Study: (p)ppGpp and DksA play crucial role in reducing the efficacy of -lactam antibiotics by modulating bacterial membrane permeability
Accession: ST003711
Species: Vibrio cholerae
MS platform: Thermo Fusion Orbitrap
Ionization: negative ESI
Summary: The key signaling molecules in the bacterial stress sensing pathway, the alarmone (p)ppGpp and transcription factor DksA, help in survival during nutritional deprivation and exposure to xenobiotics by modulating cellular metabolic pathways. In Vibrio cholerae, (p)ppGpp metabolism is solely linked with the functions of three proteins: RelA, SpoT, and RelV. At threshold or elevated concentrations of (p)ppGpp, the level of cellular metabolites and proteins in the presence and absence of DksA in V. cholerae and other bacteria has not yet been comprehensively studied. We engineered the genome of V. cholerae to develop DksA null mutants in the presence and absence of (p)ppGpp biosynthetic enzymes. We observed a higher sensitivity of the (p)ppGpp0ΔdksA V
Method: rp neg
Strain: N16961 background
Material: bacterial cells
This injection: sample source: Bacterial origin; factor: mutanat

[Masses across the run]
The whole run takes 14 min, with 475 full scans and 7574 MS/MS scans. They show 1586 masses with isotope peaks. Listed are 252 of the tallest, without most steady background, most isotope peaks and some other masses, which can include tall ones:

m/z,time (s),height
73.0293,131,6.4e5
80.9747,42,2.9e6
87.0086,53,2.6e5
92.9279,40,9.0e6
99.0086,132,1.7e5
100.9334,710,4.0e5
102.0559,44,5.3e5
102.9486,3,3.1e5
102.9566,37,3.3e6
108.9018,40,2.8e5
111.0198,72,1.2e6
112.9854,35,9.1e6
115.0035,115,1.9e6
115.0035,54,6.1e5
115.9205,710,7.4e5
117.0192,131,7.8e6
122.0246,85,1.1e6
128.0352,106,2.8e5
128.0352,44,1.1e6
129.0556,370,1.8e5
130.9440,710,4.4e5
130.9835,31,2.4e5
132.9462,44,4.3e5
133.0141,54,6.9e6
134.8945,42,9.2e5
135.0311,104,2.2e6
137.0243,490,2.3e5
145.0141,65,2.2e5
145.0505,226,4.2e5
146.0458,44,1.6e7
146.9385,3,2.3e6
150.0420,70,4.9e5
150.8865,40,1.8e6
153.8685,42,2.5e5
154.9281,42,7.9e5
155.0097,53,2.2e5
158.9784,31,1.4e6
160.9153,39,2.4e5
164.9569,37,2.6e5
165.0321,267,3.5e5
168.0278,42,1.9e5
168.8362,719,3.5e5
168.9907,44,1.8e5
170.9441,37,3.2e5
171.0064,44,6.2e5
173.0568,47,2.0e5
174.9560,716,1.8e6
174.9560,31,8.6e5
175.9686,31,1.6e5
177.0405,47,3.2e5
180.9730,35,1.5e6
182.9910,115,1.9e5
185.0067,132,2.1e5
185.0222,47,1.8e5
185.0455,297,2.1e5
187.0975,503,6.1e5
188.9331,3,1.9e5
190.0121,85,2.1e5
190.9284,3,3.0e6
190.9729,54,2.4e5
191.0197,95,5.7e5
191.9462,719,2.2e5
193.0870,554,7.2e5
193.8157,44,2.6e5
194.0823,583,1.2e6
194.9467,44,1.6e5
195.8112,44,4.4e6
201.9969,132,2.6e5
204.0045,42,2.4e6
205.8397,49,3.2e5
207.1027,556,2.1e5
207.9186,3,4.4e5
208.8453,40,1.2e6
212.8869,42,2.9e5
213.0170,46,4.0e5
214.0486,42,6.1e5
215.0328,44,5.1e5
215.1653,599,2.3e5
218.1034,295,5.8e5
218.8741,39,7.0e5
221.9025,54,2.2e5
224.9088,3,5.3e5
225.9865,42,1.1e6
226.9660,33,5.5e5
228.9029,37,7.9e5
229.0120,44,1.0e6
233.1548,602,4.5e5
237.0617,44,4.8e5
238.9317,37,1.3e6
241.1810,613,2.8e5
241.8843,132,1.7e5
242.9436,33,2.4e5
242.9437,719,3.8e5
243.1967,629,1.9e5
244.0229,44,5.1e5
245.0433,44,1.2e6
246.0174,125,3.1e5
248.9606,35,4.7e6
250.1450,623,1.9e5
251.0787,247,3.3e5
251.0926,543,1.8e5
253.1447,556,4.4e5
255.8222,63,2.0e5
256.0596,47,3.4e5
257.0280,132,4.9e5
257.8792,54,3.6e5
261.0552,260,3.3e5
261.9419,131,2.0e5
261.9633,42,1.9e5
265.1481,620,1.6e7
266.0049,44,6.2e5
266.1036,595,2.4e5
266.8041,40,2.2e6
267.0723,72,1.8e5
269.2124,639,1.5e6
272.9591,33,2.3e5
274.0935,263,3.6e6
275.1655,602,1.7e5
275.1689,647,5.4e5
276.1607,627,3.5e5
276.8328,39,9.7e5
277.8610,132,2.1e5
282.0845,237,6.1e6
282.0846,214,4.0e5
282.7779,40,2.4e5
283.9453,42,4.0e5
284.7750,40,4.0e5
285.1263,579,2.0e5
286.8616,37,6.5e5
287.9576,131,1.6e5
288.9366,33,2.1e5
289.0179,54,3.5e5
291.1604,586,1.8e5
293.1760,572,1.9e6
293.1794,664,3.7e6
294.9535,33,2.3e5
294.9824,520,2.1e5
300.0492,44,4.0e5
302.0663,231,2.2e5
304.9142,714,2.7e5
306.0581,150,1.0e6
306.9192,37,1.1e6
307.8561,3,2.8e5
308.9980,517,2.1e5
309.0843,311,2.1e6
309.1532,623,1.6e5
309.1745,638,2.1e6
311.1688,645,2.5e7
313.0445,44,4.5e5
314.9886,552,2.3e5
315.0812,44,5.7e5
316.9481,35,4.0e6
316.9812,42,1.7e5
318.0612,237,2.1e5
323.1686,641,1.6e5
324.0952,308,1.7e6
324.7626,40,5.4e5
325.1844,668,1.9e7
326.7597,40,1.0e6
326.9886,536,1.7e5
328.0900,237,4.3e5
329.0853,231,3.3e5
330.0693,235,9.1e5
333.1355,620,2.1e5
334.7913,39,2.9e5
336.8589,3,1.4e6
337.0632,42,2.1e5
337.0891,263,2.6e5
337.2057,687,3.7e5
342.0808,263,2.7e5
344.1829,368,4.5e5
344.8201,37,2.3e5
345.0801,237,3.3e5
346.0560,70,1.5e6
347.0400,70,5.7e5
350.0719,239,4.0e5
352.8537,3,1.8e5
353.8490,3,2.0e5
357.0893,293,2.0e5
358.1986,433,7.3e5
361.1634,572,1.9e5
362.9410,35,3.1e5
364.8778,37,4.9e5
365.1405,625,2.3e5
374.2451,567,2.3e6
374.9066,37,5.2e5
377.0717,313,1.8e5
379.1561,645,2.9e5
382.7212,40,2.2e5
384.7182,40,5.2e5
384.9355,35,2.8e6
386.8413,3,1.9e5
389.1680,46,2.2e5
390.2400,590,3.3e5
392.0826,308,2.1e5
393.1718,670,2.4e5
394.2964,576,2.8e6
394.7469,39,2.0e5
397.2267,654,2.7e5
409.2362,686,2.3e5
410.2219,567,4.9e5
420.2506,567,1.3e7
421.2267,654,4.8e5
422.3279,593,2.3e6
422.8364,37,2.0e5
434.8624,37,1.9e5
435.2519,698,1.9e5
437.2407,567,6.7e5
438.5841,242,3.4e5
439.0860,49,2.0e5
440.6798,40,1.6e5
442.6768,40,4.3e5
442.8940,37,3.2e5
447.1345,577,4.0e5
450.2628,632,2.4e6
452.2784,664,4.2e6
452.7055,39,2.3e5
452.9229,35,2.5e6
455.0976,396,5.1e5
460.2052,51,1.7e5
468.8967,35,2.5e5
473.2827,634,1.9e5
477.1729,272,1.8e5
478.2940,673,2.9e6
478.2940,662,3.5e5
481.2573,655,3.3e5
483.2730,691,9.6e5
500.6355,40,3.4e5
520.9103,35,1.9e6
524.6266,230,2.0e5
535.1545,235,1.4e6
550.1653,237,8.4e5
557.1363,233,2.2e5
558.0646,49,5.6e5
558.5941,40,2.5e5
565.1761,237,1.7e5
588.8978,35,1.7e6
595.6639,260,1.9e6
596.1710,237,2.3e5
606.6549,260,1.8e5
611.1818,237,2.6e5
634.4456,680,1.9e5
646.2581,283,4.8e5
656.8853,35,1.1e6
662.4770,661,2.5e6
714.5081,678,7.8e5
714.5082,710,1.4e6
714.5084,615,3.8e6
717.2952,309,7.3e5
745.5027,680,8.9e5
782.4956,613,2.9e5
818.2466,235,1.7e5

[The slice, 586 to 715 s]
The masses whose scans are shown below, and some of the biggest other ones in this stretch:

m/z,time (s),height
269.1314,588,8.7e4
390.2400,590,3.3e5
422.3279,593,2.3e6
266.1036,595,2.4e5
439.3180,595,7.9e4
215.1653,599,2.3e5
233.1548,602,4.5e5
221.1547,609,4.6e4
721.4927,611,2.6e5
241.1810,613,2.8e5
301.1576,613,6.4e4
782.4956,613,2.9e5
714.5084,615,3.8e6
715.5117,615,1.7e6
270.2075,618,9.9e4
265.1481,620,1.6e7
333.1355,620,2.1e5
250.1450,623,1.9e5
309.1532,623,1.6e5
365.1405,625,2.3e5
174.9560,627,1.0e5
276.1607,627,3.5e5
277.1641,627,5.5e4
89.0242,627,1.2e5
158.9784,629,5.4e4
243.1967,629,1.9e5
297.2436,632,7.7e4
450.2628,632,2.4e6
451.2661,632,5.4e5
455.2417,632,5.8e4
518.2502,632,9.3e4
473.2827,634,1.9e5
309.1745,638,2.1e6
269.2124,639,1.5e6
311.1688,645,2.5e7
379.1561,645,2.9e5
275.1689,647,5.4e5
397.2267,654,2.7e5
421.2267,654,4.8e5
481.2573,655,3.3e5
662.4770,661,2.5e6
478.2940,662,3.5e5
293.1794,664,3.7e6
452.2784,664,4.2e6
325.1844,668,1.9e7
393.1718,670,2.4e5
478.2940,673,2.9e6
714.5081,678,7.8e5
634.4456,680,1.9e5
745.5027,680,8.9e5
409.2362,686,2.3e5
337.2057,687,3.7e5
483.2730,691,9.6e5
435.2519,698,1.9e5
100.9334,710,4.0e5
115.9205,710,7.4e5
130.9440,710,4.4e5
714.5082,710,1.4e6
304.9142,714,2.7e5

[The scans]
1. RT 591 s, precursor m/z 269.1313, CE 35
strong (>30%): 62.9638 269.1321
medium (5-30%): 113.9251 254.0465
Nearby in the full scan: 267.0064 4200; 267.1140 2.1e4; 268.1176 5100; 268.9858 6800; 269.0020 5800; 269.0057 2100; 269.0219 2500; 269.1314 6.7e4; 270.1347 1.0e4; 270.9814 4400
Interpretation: C14H22O3P-; most likely C14H23O3P as [M-H]-. No structure assigned.

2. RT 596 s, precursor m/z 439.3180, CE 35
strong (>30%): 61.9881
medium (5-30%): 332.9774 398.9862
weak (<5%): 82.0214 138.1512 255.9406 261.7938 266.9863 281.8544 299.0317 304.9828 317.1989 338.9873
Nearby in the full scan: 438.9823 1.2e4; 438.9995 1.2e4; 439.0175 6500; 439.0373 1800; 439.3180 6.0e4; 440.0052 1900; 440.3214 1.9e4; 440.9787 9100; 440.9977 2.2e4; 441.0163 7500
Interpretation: Tentative formulas, best first: C24H43N2O5- 0.49. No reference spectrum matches.

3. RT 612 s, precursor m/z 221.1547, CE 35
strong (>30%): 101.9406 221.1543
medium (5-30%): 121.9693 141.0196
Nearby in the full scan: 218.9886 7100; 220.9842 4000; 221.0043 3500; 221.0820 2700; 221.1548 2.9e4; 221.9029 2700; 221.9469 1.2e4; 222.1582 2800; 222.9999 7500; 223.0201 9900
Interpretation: Tentative composition C14H21O2-. Possibly formed in the source. Some main peaks are unassigned, so the spectrum may be mixed.

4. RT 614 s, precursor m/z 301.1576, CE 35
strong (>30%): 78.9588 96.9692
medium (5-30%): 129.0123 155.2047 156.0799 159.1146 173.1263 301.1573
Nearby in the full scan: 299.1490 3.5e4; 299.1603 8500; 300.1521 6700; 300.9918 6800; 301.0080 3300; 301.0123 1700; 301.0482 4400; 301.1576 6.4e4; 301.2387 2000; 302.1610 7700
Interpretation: C15H26O4P-; most likely C15H27O4P as [M-H]-. No structure assigned.
Ranked candidates for C15H27O4P [M-H]-:
- farnesyl monophosphate, CC(C)=CCCC(C)=CCCC(C)=CCOP(=O)(O)O 41%
- CC1=CCC2C(C)(C)CCCC2(C)C1COP(=O)(O)O 4%
- none of these 55%
Annotated peaks:
- 301.1573 = C15H26O4P- precursor
- 96.9692 = H2O4P-
- 78.9588 = O3P-

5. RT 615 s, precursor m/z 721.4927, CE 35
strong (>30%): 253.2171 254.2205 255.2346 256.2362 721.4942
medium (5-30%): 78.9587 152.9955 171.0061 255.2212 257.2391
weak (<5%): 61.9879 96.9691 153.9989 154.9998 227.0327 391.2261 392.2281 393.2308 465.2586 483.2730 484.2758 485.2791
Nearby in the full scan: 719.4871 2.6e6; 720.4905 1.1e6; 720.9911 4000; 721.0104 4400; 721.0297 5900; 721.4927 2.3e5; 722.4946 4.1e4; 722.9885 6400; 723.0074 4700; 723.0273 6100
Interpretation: The ion is C38H72O10P-. What was isolated is the M+2 isotope of that ion.

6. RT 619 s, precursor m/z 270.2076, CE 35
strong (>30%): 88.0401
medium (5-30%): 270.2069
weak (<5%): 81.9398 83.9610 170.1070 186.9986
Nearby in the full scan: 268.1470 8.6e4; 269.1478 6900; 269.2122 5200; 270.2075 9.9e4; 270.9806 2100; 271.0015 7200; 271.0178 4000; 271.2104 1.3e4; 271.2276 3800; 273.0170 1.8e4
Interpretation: C15H28NO3-; most likely C15H29NO3 as [M-H]-. No structure assigned.
Annotated peaks:
- 270.2069 = C15H28NO3- precursor
- 88.0401 = C3H6NO2-

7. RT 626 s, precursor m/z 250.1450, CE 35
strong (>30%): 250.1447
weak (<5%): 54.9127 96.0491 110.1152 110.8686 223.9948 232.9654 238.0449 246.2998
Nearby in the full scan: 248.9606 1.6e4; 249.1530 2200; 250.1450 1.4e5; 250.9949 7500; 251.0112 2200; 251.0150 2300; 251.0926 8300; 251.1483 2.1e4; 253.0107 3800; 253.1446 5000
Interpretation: Tentative composition C14H20NO3-. A better scan would help confirm this.

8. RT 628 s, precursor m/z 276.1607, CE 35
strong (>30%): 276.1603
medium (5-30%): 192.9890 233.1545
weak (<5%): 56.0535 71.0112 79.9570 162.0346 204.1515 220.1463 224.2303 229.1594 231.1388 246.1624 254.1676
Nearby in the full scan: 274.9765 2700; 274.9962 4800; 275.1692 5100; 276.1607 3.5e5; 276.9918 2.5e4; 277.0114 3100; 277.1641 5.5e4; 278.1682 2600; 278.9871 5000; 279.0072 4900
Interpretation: [M-H]- of C16H23NO3, probably 2,6-ditert-butyl-4-[(E)-2-nitroethenyl]phenol, CC(C)(C)c1cc(C=C[N+](=O)[O-])cc(C(C)(C)C)c1O. Class: Benzene and substituted derivatives.
Ranked candidates for C16H23NO3 [M-H]-:
- 2,6-ditert-butyl-4-[(E)-2-nitroethenyl]phenol, CC(C)(C)c1cc(C=C[N+](=O)[O-])cc(C(C)(C)C)c1O 72%
- none of these 28%
Annotated peaks:
- 276.1603 = C16H22NO3- precursor
- 233.1545 = C15H21O2- (loss of HNCO)
- 231.1388 = C15H19O2- (loss of CH3NO)
- 220.1463 = C14H20O2-•

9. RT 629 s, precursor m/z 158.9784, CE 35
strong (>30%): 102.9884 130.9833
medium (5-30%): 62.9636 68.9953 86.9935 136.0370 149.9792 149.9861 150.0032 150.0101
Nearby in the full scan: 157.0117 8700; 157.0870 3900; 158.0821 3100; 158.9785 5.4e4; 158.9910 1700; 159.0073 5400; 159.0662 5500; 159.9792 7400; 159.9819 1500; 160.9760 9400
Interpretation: Probably not a sample metabolite as such: magnesium adduct ion, MgC3H3O6-.

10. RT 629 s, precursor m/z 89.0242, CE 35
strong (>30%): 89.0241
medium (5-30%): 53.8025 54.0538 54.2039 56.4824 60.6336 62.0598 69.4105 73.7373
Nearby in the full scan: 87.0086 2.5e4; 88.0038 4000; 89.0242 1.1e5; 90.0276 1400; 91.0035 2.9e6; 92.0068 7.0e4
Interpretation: Tentative composition C3H5O3-. Possibly formed in the source. Some main peaks are unassigned, so the spectrum may be mixed.

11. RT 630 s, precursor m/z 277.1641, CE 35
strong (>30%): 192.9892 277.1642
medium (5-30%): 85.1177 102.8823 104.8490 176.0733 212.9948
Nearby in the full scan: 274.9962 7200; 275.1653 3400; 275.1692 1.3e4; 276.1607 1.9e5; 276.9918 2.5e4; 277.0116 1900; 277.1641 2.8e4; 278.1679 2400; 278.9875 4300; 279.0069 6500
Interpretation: The ion is C16H22NO3-. What was isolated is the M+1 isotope of that ion.

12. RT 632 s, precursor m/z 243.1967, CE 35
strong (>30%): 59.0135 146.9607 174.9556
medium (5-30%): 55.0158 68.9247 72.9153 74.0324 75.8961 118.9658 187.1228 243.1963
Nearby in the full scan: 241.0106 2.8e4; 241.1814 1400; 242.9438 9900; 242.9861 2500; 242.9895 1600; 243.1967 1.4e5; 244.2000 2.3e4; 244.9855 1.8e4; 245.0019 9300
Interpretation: C14H27O3-; most likely C14H28O3 as [M-H]-. No structure assigned. Some main peaks are unassigned, so the spectrum may be mixed.

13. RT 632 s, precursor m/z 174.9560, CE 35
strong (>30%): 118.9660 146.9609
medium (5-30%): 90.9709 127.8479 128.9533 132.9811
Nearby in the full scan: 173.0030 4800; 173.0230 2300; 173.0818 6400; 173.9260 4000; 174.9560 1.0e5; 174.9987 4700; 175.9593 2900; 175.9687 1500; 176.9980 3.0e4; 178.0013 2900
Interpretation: Probably not a sample metabolite as such: calcium adduct ion, CaC3H3O6-.

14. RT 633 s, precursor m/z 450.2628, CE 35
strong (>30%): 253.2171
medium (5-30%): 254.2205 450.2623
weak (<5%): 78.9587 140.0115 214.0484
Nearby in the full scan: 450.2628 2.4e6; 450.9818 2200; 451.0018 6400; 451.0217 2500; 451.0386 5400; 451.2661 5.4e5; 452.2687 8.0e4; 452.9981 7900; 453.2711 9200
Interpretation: LPE 16:1, C21H42NO7P, [M-H]-; lysophosphatidylethanolamine by its class-specific fragments.
Annotated peaks:
- 450.2623 = C21H41NO7P- precursor
- 253.2171 = C16H29O2-

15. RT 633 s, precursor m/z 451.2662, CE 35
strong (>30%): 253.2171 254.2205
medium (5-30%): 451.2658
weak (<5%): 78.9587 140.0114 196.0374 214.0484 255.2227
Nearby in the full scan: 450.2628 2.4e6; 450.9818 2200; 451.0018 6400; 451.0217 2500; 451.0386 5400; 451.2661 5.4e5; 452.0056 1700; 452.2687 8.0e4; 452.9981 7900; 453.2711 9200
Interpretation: The ion is C21H41NO7P-. What was isolated is the M+1 isotope of that ion.

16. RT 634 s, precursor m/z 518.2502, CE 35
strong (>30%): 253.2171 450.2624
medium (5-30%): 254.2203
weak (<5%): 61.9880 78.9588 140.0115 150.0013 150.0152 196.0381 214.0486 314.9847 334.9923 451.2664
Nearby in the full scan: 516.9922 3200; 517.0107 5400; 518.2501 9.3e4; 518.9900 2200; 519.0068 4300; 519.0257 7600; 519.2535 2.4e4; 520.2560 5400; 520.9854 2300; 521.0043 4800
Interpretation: Appears at about the same time as scan 14, and together they fit one molecule, C21H42NO7P, as [M-H]- there and [M-H+HCOONa]- here. A weak lead: LPE 16:1, C21H42NO7P, [M-H+HCOONa]-. This ion alone may not settle the call.
Annotated peaks:
- 450.2624 = C21H41NO7P- (loss of CHNaO2)
- 253.2171 = C16H29O2-

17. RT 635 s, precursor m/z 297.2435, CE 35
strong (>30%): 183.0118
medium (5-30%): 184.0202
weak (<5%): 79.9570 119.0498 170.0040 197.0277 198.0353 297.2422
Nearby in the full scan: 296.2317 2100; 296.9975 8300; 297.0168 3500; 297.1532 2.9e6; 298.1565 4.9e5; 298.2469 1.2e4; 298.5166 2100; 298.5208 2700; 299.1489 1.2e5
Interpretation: C18H33O3-; most likely C18H34O3 as [M-H]-. No structure assigned. The spectrum may be mixed.

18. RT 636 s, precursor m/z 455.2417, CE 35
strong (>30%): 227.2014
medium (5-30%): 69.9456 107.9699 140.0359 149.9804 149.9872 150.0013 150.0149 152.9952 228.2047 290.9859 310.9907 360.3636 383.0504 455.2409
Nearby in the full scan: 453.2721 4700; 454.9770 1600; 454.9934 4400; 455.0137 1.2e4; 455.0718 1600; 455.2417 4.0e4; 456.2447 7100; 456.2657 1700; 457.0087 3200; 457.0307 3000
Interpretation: Probably LPG 14:0, C20H41O9P, as [M-H]-. A better scan would help confirm this.
Annotated peaks:
- 455.2409 = C20H40O9P- precursor
- 227.2014 = C14H27O2-
- 152.9952 = C3H6O5P-

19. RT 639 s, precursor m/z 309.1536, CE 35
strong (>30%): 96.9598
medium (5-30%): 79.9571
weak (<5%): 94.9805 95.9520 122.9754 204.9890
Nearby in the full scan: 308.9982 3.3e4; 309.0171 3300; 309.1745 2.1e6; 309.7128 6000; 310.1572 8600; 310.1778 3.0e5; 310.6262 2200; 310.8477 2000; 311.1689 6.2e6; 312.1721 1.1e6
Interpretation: Probably not a sample metabolite as such: copper adduct ion, CuC17H28N-. The spectrum may be mixed.

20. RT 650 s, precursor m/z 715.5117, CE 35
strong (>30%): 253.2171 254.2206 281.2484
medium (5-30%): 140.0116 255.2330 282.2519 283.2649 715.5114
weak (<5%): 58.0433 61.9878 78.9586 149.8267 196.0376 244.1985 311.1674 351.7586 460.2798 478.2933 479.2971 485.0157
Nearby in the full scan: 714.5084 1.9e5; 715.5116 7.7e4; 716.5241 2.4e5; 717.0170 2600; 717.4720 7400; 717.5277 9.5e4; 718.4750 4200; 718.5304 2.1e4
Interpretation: Lipid PE 34:2 (C39H74NO8P, [M-H]-); chains and positions are not fixed. What was isolated is the M+1 isotope of that ion.

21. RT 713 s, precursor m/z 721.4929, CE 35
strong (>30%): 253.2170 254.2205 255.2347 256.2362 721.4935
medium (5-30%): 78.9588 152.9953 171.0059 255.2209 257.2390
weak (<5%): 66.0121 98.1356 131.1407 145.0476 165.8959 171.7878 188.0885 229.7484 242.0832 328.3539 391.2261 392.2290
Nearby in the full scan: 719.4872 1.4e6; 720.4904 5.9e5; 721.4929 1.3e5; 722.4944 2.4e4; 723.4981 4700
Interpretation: The ion is C38H72O10P-. What was isolated is the M+2 isotope of that ion.

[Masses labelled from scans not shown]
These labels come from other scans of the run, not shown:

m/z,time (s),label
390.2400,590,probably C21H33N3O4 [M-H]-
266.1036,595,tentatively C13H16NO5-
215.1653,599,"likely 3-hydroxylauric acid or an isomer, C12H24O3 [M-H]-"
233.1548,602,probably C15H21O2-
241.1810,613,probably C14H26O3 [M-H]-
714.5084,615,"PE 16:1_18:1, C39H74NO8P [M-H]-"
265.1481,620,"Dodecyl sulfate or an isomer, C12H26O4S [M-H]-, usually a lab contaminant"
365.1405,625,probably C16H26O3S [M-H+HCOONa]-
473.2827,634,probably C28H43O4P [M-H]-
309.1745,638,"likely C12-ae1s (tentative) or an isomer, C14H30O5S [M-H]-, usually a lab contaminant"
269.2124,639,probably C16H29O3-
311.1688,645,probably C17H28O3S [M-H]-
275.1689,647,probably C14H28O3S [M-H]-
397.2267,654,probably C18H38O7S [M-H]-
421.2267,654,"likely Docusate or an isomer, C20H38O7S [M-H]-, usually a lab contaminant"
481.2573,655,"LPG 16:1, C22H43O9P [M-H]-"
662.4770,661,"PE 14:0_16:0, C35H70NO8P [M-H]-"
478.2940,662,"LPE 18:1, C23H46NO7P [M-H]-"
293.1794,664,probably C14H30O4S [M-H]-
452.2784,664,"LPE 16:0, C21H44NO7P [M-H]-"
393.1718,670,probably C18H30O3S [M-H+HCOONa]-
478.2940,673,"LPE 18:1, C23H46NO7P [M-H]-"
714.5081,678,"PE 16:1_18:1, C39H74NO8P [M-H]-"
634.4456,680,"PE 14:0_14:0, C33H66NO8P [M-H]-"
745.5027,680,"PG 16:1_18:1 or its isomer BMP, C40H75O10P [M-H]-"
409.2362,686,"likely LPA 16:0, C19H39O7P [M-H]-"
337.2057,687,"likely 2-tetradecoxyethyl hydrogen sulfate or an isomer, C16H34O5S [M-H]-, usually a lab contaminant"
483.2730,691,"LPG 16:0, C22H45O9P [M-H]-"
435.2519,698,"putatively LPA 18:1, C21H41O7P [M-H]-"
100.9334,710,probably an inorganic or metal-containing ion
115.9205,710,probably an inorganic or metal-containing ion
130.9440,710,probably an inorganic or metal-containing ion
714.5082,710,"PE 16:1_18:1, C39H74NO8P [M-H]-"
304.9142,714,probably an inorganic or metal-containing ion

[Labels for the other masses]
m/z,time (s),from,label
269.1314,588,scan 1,probably C14H23O3P [M-H]-
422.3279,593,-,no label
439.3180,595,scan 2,no label
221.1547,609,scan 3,tentatively C14H21O2- (the spectrum may be mixed)
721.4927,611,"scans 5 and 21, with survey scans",probably an isotope peak of 720.4904
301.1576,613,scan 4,probably C15H27O4P [M-H]-
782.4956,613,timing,probably [M-H+HCOONa]- of the molecule that gives 714.5084 (PE 16:1_18:1)
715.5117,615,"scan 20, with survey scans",probably an isotope peak of 714.5084
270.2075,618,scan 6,probably C15H29NO3 [M-H]-
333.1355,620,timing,"probably [M-H+HCOONa]- of the molecule that gives 265.1481 (Dodecyl sulfate or an isomer), usually a lab contaminant"
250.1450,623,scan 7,tentatively C14H20NO3-
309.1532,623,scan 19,probably a copper adduct ion
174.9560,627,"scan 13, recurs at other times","probably a calcium adduct ion (perhaps background, or a peak's tail)"
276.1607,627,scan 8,"likely 2,6-ditert-butyl-4-[(E)-2-nitroethenyl]phenol, C16H23NO3 [M-H]-, usually a lab contaminant"
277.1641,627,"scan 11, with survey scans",probably an isotope peak of 276.1607
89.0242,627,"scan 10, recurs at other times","tentatively C3H5O3- (the spectrum may be mixed) (perhaps background, or a peak's tail)"
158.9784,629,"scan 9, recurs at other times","probably a magnesium adduct ion (perhaps background, or a peak's tail)"
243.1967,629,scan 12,probably C14H28O3 [M-H]- (the spectrum may be mixed)
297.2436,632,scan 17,probably C18H34O3 [M-H]- (the spectrum may be mixed)
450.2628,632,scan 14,"LPE 16:1, C21H42NO7P [M-H]-"
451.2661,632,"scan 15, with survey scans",probably an isotope peak of 450.2628
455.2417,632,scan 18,"likely LPG 14:0, C20H41O9P [M-H]-"
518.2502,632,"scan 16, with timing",probably [M-H+HCOONa]- of the molecule that gives 450.2628 (LPE 16:1)
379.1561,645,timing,probably [M-H+HCOONa]- of the molecule that gives 311.1688 (C17H28O3S)
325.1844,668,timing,probably [M-H]- of the molecule that gives 393.1718 (C18H30O3S)

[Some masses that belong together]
- At 615 s, 2 masses probably come from one molecule, PE 16:1_18:1 (C39H74NO8P): 714.5084 [M-H]- and 782.4956 [M-H+HCOONa]-.
- At 620 s, 2 masses probably come from one molecule, Dodecyl sulfate or an isomer (C12H26O4S), usually a lab contaminant: 265.1481 [M-H]- and 333.1355 [M-H+HCOONa]-.
- At 632 s, 2 masses probably come from one molecule, LPE 16:1 (C21H42NO7P): 450.2628 [M-H]- and 518.2502 [M-H+HCOONa]-.
- At 645 s, 2 masses probably come from one molecule, C17H28O3S: 311.1688 [M-H]- and 379.1561 [M-H+HCOONa]-.
- At 670 s, 2 masses probably come from one molecule, C18H30O3S: 393.1718 [M-H+HCOONa]- and 325.1844 [M-H]-.